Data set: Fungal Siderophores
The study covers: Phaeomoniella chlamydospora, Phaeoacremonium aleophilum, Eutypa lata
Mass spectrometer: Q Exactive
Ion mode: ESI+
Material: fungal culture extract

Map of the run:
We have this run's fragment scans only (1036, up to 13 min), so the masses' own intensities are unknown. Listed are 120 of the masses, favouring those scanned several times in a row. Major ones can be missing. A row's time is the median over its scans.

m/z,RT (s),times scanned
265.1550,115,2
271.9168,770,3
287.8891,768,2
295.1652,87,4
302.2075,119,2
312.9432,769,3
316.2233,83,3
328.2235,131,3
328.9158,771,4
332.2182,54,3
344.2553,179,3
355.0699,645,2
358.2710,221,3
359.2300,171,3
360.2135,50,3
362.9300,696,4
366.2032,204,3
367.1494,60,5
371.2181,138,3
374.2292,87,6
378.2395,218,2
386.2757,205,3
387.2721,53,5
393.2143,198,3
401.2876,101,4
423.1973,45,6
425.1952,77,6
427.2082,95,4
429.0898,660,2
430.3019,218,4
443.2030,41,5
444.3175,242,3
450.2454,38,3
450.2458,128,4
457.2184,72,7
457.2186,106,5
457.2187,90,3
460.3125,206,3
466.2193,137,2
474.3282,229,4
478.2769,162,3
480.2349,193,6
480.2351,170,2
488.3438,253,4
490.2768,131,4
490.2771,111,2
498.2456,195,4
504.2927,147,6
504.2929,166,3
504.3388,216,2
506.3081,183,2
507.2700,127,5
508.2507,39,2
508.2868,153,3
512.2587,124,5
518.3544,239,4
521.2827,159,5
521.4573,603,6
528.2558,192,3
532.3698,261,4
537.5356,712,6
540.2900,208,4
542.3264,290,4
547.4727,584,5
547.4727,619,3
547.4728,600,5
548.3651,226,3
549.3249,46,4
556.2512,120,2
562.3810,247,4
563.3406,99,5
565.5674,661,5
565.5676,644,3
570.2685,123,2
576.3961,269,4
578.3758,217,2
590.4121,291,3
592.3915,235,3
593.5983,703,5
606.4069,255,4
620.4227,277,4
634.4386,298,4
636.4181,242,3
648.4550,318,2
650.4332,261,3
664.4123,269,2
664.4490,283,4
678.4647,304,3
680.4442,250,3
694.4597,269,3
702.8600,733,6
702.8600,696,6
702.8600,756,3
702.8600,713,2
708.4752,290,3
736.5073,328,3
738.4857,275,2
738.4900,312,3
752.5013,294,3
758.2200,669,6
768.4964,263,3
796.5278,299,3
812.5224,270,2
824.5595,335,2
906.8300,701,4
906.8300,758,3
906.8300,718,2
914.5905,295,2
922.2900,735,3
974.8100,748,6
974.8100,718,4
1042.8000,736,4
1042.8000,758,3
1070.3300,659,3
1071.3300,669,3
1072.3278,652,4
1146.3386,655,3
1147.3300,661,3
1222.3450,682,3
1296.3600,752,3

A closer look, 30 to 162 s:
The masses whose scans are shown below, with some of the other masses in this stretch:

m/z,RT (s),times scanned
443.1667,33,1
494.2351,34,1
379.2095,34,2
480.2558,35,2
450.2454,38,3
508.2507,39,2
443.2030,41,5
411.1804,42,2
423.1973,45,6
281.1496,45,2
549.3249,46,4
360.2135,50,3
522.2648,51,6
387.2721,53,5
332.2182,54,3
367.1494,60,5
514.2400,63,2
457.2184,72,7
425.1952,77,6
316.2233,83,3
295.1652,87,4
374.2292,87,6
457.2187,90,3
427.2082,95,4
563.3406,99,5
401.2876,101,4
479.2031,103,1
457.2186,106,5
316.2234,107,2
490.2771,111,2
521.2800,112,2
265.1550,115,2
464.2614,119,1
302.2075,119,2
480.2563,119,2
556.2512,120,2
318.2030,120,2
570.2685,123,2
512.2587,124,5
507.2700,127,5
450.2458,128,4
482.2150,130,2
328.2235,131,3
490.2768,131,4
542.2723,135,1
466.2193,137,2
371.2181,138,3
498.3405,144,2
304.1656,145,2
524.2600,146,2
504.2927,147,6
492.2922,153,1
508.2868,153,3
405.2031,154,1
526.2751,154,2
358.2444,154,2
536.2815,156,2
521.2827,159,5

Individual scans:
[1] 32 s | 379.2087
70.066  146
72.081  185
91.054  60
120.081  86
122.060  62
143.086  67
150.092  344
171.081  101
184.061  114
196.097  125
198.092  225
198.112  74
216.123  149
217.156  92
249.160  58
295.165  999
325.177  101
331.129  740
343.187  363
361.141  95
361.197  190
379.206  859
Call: Losses from the precursor: H2O to 361.197, 2 H2O to 343.187, 3 H2O to 325.177. By mass alone: 150.092 C9H12NO+, 143.086 C11H11+, 122.060 C7H8NO+, 120.081 C8H10N+, 91.054 C7H7+, 72.081 C4H10N+, 70.066 C4H8N+.

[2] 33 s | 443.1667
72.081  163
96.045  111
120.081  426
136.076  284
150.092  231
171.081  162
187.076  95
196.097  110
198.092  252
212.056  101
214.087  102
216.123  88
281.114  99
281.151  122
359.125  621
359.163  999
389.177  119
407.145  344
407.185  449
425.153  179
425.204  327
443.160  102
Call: Losses from the precursor: 2 H2O to 407.145. By mass alone: 150.092 C9H12NO+, 136.076 C8H10NO+, 120.081 C8H10N+, 96.045 C5H6NO+, 72.081 C4H10N+.

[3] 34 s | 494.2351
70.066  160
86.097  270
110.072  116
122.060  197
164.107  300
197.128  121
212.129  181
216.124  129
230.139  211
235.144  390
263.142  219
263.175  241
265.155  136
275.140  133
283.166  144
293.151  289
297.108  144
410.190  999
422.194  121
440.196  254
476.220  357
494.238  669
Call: By mass alone: 164.107 C10H14NO+, 122.060 C7H8NO+, 110.072 C5H8N3+, 86.097 C5H12N+, 70.066 C4H8N+.

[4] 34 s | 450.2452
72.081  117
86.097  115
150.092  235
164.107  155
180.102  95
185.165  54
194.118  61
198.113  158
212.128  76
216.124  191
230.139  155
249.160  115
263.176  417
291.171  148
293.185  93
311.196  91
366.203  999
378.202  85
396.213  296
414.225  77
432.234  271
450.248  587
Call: Losses from the precursor: H2O to 432.234, 3 H2O to 396.213. By mass alone: 164.107 C10H14NO+, 150.092 C9H12NO+, 86.097 C5H12N+, 72.081 C4H10N+.

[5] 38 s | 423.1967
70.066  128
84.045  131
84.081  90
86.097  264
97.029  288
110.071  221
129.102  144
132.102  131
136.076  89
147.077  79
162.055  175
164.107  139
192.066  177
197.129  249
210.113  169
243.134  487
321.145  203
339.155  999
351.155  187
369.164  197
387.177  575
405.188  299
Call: C17H31N2O10+; most likely C17H30N2O10 as [M+H]+. No structure assigned. Class: Carboxylic acids and derivatives.
Fragment ions:
  70.066 = C4H8N+
  84.045 = C4H6NO+
  84.081 = C5H10N+
  86.097 = C5H12N+
  97.029 = C5H5O2+
  129.102 = C6H13N2O+
  132.102 = C6H14NO2+
  136.076 = C8H10NO+
  147.077 = C5H11N2O3+
  162.055 = C9H8NO2+
  164.107 = C10H14NO+
  192.066 = C10H10NO3+
  197.129 = C10H17N2O2+
  210.113 = C11H16NO3+
  243.134 = C11H19N2O4+
  321.145 = C16H21N2O5+
  339.155 = C16H23N2O6+
  351.155 = C17H23N2O6+
  387.177 = C17H27N2O8+ (2 H2O lost)
  405.188 = C17H29N2O9+ (H2O lost)

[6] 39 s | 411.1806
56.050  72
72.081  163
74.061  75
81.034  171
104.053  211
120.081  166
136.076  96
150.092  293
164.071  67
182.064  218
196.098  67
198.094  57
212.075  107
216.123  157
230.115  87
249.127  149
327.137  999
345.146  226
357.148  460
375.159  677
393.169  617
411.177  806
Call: Losses from the precursor: 2 H2O to 375.159, 3 H2O to 357.148, C6H10O5 to 249.127. By mass alone: 150.092 C9H12NO+, 136.076 C8H10NO+, 120.081 C8H10N+, 81.034 C5H5O+, 74.061 C3H8NO+, 72.081 C4H10N+. Tentative formulas, best first: C16H31N2O8S+ 0.09.

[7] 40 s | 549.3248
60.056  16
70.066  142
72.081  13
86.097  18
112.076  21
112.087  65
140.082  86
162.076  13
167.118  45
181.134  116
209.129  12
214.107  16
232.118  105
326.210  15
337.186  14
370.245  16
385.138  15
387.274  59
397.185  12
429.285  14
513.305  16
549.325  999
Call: C23H45N6O9+; most likely C23H44N6O9 as [M+H]+. No structure assigned.
Fragment ions:
  70.066 = C4H8N+
  72.081 = C4H10N+
  86.097 = C5H12N+
  112.076 = C6H10NO+
  112.087 = C5H10N3+
  140.082 = C6H10N3O+
  162.076 = C6H12NO4+
  167.118 = C9H15N2O+
  181.134 = C10H17N2O+
  209.129 = C11H17N2O2+
  214.107 = C10H16NO4+
  232.118 = C10H18NO5+
  326.210 = C18H30O5+•
  337.186 = C15H29O8+
  513.305 = C23H41N6O7+ (2 H2O lost)
  549.325 = precursor

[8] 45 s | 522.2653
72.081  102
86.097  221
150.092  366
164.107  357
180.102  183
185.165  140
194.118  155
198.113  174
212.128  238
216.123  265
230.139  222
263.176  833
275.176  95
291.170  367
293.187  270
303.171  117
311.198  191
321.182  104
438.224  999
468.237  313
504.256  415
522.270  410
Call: Losses from the precursor: H2O to 504.256. By mass alone: 164.107 C10H14NO+, 150.092 C9H12NO+, 86.097 C5H12N+, 72.081 C4H10N+.

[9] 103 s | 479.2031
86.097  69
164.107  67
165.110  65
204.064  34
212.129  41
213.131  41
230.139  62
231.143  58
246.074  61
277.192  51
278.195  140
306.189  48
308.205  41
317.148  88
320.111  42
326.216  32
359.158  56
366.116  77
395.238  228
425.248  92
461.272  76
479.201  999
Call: Tentative composition C21H32N2NaO9+. Another ion of the same compound would help confirm this.

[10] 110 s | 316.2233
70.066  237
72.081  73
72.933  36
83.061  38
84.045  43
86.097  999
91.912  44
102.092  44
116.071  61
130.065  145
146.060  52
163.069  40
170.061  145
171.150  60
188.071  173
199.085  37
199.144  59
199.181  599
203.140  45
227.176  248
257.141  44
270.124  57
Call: C15H30N3O4+; most likely C15H29N3O4 as [M+H]+. No structure assigned. This scan alone may not settle the call.
Fragment ions:
  70.066 = C4H8N+
  72.081 = C4H10N+
  84.045 = C4H6NO+
  86.097 = C5H12N+
  102.092 = C5H12NO+
  116.071 = C5H10NO2+
  130.065 = C9H8N+
  146.060 = C9H8NO+
  170.061 = C11H8NO+
  171.150 = C9H19N2O+
  199.144 = C10H19N2O2+
  199.181 = C11H23N2O+
  203.140 = C9H19N2O3+
  227.176 = C12H23N2O2+ (C3H7NO2 lost)

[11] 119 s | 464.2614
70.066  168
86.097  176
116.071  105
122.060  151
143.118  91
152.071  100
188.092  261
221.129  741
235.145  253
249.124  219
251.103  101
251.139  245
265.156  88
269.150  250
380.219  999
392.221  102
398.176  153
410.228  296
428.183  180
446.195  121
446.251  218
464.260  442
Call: Losses from the precursor: H2O to 446.251. By mass alone: 152.071 C8H10NO2+, 143.118 C7H15N2O+, 122.060 C7H8NO+, 116.071 C5H10NO2+, 86.097 C5H12N+, 70.066 C4H8N+. Tentative formulas, best first: C20H38N3O9+ 0.42.

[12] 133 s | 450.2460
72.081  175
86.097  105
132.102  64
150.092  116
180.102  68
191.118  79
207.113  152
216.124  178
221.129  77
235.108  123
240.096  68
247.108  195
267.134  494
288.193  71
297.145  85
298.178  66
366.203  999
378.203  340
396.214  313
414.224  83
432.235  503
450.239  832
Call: Losses from the precursor: H2O to 432.235, 3 H2O to 396.214. By mass alone: 150.092 C9H12NO+, 132.102 C6H14NO2+, 86.097 C5H12N+, 72.081 C4H10N+. Tentative formulas, best first: C19H36N3O9+ 0.27.

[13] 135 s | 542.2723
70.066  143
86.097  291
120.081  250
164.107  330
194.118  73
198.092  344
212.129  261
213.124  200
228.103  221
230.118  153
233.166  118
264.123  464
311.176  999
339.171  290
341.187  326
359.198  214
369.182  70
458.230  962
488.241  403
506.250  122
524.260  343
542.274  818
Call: Losses from the precursor: 3 H2O to 488.241. By mass alone: 164.107 C10H14NO+, 120.081 C8H10N+, 86.097 C5H12N+, 70.066 C4H8N+.

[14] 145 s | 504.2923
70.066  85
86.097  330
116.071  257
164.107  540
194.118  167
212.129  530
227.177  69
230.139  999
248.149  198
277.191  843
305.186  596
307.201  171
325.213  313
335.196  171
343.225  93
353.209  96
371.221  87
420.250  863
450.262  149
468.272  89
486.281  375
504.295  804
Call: Tentative composition C23H42N3O9+.
Fragment ions:
  70.066 = C4H8N+
  86.097 = C5H12N+
  116.071 = C5H10NO2+
  164.107 = C10H14NO+
  194.118 = C11H16NO2+
  212.129 = C11H18NO3+
  227.177 = C12H23N2O2+
  230.139 = C11H20NO4+
  248.149 = C11H22NO5+
  277.191 = C16H25N2O2+
  307.201 = C17H27N2O3+
  325.213 = C17H29N2O4+
  420.250 = C22H34N3O5+
  450.262 = C23H36N3O6+ (3 H2O lost)
  468.272 = C23H38N3O7+ (2 H2O lost)
  486.281 = C23H40N3O8+ (H2O lost)
  504.295 = precursor

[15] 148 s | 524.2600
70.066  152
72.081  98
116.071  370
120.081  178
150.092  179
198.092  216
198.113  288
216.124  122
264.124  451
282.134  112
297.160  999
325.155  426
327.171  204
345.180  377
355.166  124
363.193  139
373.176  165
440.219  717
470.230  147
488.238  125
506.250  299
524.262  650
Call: C25H38N3O9+; most likely C25H37N3O9 as [M+H]+. No structure assigned.
Fragment ions:
  70.066 = C4H8N+
  72.081 = C4H10N+
  116.071 = C5H10NO2+
  120.081 = C8H10N+
  150.092 = C9H12NO+
  198.092 = C13H12NO+
  198.113 = C10H16NO3+
  216.124 = C10H18NO4+
  264.124 = C14H18NO4+
  282.134 = C14H20NO5+
  297.160 = C18H21N2O2+
  327.171 = C19H23N2O3+
  345.180 = C19H25N2O4+
  363.193 = C19H27N2O5+
  373.176 = C20H25N2O5+
  440.219 = C24H30N3O5+
  470.230 = C25H32N3O6+ (3 H2O lost)
  506.250 = C25H36N3O8+ (H2O lost)
  524.262 = precursor
Possible structures for C25H37N3O9 [M+H]+ (probability):
  CC(C)C(NC(=O)C(Cc1ccccc1)NCC(=O)C(O)C(O)C(O)CO)C(=O)N1CCCC1C(=O)O (in silico): 0.15
  not listed: 0.85

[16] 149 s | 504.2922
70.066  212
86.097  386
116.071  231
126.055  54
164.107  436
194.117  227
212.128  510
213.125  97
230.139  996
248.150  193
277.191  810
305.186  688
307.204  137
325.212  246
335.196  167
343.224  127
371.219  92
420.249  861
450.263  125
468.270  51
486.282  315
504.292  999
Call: Tentative composition C23H42N3O9+.
Fragment ions:
  70.066 = C4H8N+
  86.097 = C5H12N+
  116.071 = C5H10NO2+
  126.055 = C6H8NO2+
  164.107 = C10H14NO+
  194.117 = C11H16NO2+
  212.128 = C11H18NO3+
  213.125 = C10H17N2O3+
  230.139 = C11H20NO4+
  248.150 = C11H22NO5+
  277.191 = C16H25N2O2+
  325.212 = C17H29N2O4+
  343.224 = C17H31N2O5+
  371.219 = C18H31N2O6+
  420.249 = C22H34N3O5+
  468.270 = C23H38N3O7+ (2 H2O lost)
  486.282 = C23H40N3O8+ (H2O lost)
  504.292 = precursor

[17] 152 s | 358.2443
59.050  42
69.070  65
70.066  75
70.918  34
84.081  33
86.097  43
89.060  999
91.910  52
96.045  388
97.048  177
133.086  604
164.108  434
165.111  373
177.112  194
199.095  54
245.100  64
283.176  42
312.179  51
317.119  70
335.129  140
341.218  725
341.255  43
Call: The ion is C15H36NO8+. Class: Organooxygen compounds. This scan alone may not settle the call.
Fragment ions:
  59.050 = C3H7O+
  69.070 = C5H9+
  89.060 = C4H9O2+
  133.086 = C6H13O3+
  164.108 = C10H14NO+
  177.112 = C8H17O4+
  283.176 = C12H27O7+ (C3H9NO lost)
  341.218 = C15H33O8+ (NH3 lost)

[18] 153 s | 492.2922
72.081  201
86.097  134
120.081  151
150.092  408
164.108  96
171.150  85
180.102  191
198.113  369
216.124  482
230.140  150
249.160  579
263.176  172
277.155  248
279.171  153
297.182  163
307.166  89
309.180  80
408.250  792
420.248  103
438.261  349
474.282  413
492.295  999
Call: Tentative composition C22H42N3O9+.
Fragment ions:
  72.081 = C4H10N+
  86.097 = C5H12N+
  120.081 = C8H10N+
  150.092 = C9H12NO+
  164.108 = C10H14NO+
  171.150 = C9H19N2O+
  180.102 = C10H14NO2+
  198.113 = C10H16NO3+
  216.124 = C10H18NO4+
  230.140 = C11H20NO4+
  249.160 = C14H21N2O2+
  263.176 = C15H23N2O2+
  297.182 = C15H25N2O4+
  408.250 = C21H34N3O5+
  438.261 = C22H36N3O6+ (3 H2O lost)
  474.282 = C22H40N3O8+ (H2O lost)
  492.295 = precursor

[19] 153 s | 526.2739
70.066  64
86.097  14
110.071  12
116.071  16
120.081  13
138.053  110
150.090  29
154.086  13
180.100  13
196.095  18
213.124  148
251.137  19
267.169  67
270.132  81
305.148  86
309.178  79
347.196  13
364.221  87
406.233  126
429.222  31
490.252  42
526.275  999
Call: C23H41N3NaO9+; most likely C23H41N3O9 as [M+Na]+. No structure assigned. Class: Carboxylic acids and derivatives.
Fragment ions:
  70.066 = C4H8N+
  86.097 = C5H12N+
  110.071 = C5H8N3+
  116.071 = C5H10NO2+
  120.081 = C8H10N+
  138.053 = C5H9NNaO2+
  150.090 = C7H13NNaO+
  180.100 = C8H15NNaO2+
  196.095 = C8H15NNaO3+
  213.124 = C10H17N2O3+
  251.137 = C11H20N2NaO3+
  267.169 = C12H24N2NaO3+
  270.132 = C11H21NNaO5+
  305.148 = C14H22N2NaO4+
  309.178 = C14H26N2NaO4+
  347.196 = C17H28N2NaO4+
  364.221 = C17H31N3NaO4+
  406.233 = C19H33N3NaO5+
  429.222 = C18H34N2NaO8+ (C5H7NO lost)
  526.275 = precursor

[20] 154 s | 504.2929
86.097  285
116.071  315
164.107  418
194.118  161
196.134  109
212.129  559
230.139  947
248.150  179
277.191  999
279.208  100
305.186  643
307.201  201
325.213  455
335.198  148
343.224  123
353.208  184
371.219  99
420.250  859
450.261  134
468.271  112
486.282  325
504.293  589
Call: Tentative composition C23H42N3O9+.
Fragment ions:
  86.097 = C5H12N+
  116.071 = C5H10NO2+
  164.107 = C10H14NO+
  194.118 = C11H16NO2+
  196.134 = C11H18NO2+
  212.129 = C11H18NO3+
  230.139 = C11H20NO4+
  248.150 = C11H22NO5+
  277.191 = C16H25N2O2+
  279.208 = C16H27N2O2+
  307.201 = C17H27N2O3+
  325.213 = C17H29N2O4+
  343.224 = C17H31N2O5+
  353.208 = C18H29N2O5+
  371.219 = C18H31N2O6+
  420.250 = C22H34N3O5+
  450.261 = C23H36N3O6+ (3 H2O lost)
  468.271 = C23H38N3O7+ (2 H2O lost)
  486.282 = C23H40N3O8+ (H2O lost)
  504.293 = precursor

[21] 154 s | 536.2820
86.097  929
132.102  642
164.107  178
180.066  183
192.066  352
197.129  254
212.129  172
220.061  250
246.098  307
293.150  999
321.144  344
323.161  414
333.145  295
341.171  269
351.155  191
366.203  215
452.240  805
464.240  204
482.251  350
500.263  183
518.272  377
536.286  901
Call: Losses from the precursor: H2O to 518.272, 3 H2O to 482.251. By mass alone: 164.107 C10H14NO+, 132.102 C6H14NO2+, 86.097 C5H12N+.

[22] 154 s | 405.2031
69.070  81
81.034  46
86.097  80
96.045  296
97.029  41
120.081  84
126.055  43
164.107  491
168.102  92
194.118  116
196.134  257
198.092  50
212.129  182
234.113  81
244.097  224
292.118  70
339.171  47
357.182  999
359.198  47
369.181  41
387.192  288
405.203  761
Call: The ion is C21H29N2O6+.
Fragment ions:
  69.070 = C5H9+
  81.034 = C5H5O+
  86.097 = C5H12N+
  96.045 = C5H6NO+
  97.029 = C5H5O2+
  120.081 = C8H10N+
  126.055 = C6H8NO2+
  164.107 = C10H14NO+
  168.102 = C9H14NO2+
  194.118 = C11H16NO2+
  196.134 = C11H18NO2+
  198.092 = C13H12NO+
  212.129 = C11H18NO3+
  234.113 = C13H16NO3+
  244.097 = C14H14NO3+
  292.118 = C15H18NO5+
  339.171 = C20H23N2O3+
  357.182 = C20H25N2O4+ (CH4O2 lost)
  359.198 = C20H27N2O4+ (CH2O2 lost)
  369.181 = C21H25N2O4+ (2 H2O lost)
  387.192 = C21H27N2O5+ (H2O lost)
  405.203 = precursor

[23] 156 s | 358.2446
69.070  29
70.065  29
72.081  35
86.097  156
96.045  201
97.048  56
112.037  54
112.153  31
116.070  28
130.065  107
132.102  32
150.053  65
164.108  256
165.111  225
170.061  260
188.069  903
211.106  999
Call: The ion is C15H36NO8+. Class: Organooxygen compounds. This scan alone may not settle the call.
Fragment ions:
  164.108 = C10H14NO+

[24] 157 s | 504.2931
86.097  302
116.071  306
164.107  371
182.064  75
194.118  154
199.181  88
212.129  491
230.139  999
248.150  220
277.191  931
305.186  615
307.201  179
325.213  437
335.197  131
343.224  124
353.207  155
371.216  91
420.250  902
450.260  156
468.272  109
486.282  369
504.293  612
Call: Tentative composition C23H42N3O9+.
Fragment ions:
  86.097 = C5H12N+
  116.071 = C5H10NO2+
  164.107 = C10H14NO+
  194.118 = C11H16NO2+
  199.181 = C11H23N2O+
  212.129 = C11H18NO3+
  230.139 = C11H20NO4+
  248.150 = C11H22NO5+
  277.191 = C16H25N2O2+
  307.201 = C17H27N2O3+
  325.213 = C17H29N2O4+
  343.224 = C17H31N2O5+
  353.207 = C18H29N2O5+
  420.250 = C22H34N3O5+
  450.260 = C23H36N3O6+ (3 H2O lost)
  468.272 = C23H38N3O7+ (2 H2O lost)
  486.282 = C23H40N3O8+ (H2O lost)
  504.293 = precursor

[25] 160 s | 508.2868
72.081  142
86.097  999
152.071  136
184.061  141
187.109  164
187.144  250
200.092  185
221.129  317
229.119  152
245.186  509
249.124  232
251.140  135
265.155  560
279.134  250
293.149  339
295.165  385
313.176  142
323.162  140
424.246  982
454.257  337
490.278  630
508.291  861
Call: Tentative formulas, best first: C22H42N3O10+ 0.72. Top candidate: [M+H]+ of C22H41N3O10. Under C22H42N3O10+: peaks explained: 490.278 C22H40N3O9+, 454.257 C22H36N3O7+, 424.246 C21H34N3O6+, 313.176 C15H25N2O5+, 279.134 C14H19N2O4+, 265.155 C14H21N2O3+, 251.140 C13H19N2O3+, 249.124 C13H17N2O3+, 245.186 C12H25N2O3+, 229.119 C10H17N2O4+, 221.129 C12H17N2O2+, 200.092 C9H14NO4+, 187.144 C9H19N2O2+, 187.109 C8H15N2O3+, 184.061 C8H10NO4+, 152.071 C8H10NO2+, 86.097 C5H12N+, 72.081 C4H10N+.

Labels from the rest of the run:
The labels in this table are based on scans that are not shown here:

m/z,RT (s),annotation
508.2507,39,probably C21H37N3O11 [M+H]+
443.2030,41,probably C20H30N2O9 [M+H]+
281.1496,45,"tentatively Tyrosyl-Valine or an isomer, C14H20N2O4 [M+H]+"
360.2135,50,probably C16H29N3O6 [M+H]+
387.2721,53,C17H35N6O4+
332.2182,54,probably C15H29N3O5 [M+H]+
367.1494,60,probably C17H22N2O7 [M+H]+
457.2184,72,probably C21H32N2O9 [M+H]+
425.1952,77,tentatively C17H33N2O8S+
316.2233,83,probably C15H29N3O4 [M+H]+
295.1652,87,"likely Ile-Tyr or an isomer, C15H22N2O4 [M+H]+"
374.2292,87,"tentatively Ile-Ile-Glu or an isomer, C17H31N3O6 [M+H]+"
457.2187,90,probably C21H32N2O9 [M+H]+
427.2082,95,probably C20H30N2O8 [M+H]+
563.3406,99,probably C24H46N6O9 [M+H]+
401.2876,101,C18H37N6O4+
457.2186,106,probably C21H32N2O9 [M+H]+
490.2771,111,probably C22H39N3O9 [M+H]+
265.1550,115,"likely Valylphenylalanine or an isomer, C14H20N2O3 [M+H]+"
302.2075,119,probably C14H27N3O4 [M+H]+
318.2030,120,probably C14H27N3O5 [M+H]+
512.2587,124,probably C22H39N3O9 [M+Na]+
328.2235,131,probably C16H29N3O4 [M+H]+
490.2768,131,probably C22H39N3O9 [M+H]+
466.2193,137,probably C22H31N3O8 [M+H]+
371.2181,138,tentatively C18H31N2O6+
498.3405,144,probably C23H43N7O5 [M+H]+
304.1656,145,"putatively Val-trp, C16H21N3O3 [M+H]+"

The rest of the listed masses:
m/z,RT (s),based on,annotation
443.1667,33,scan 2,unlabelled
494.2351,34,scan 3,unlabelled
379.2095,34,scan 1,unlabelled
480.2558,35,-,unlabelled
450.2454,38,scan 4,unlabelled
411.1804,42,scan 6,unlabelled
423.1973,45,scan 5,probably C17H30N2O10 [M+H]+
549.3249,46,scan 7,probably C23H44N6O9 [M+H]+
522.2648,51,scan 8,unlabelled
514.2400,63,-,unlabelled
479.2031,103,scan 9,tentatively C21H32N2NaO9+
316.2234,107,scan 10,probably C15H29N3O4 [M+H]+
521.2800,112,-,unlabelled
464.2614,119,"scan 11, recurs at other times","unlabelled (perhaps background, or a peak's tail)"
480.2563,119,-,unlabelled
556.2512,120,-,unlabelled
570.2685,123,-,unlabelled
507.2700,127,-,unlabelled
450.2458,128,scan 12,unlabelled
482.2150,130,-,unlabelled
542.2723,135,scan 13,unlabelled
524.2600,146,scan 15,probably C25H37N3O9 [M+H]+
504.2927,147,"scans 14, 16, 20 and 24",tentatively C23H42N3O9+
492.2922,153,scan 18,tentatively C22H42N3O9+
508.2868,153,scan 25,unlabelled
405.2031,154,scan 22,C21H29N2O6+
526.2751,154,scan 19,probably C23H41N3O9 [M+Na]+
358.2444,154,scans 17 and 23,"probably C15H36NO8+, in a PEG-type series, so probably a contaminant"
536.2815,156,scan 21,unlabelled
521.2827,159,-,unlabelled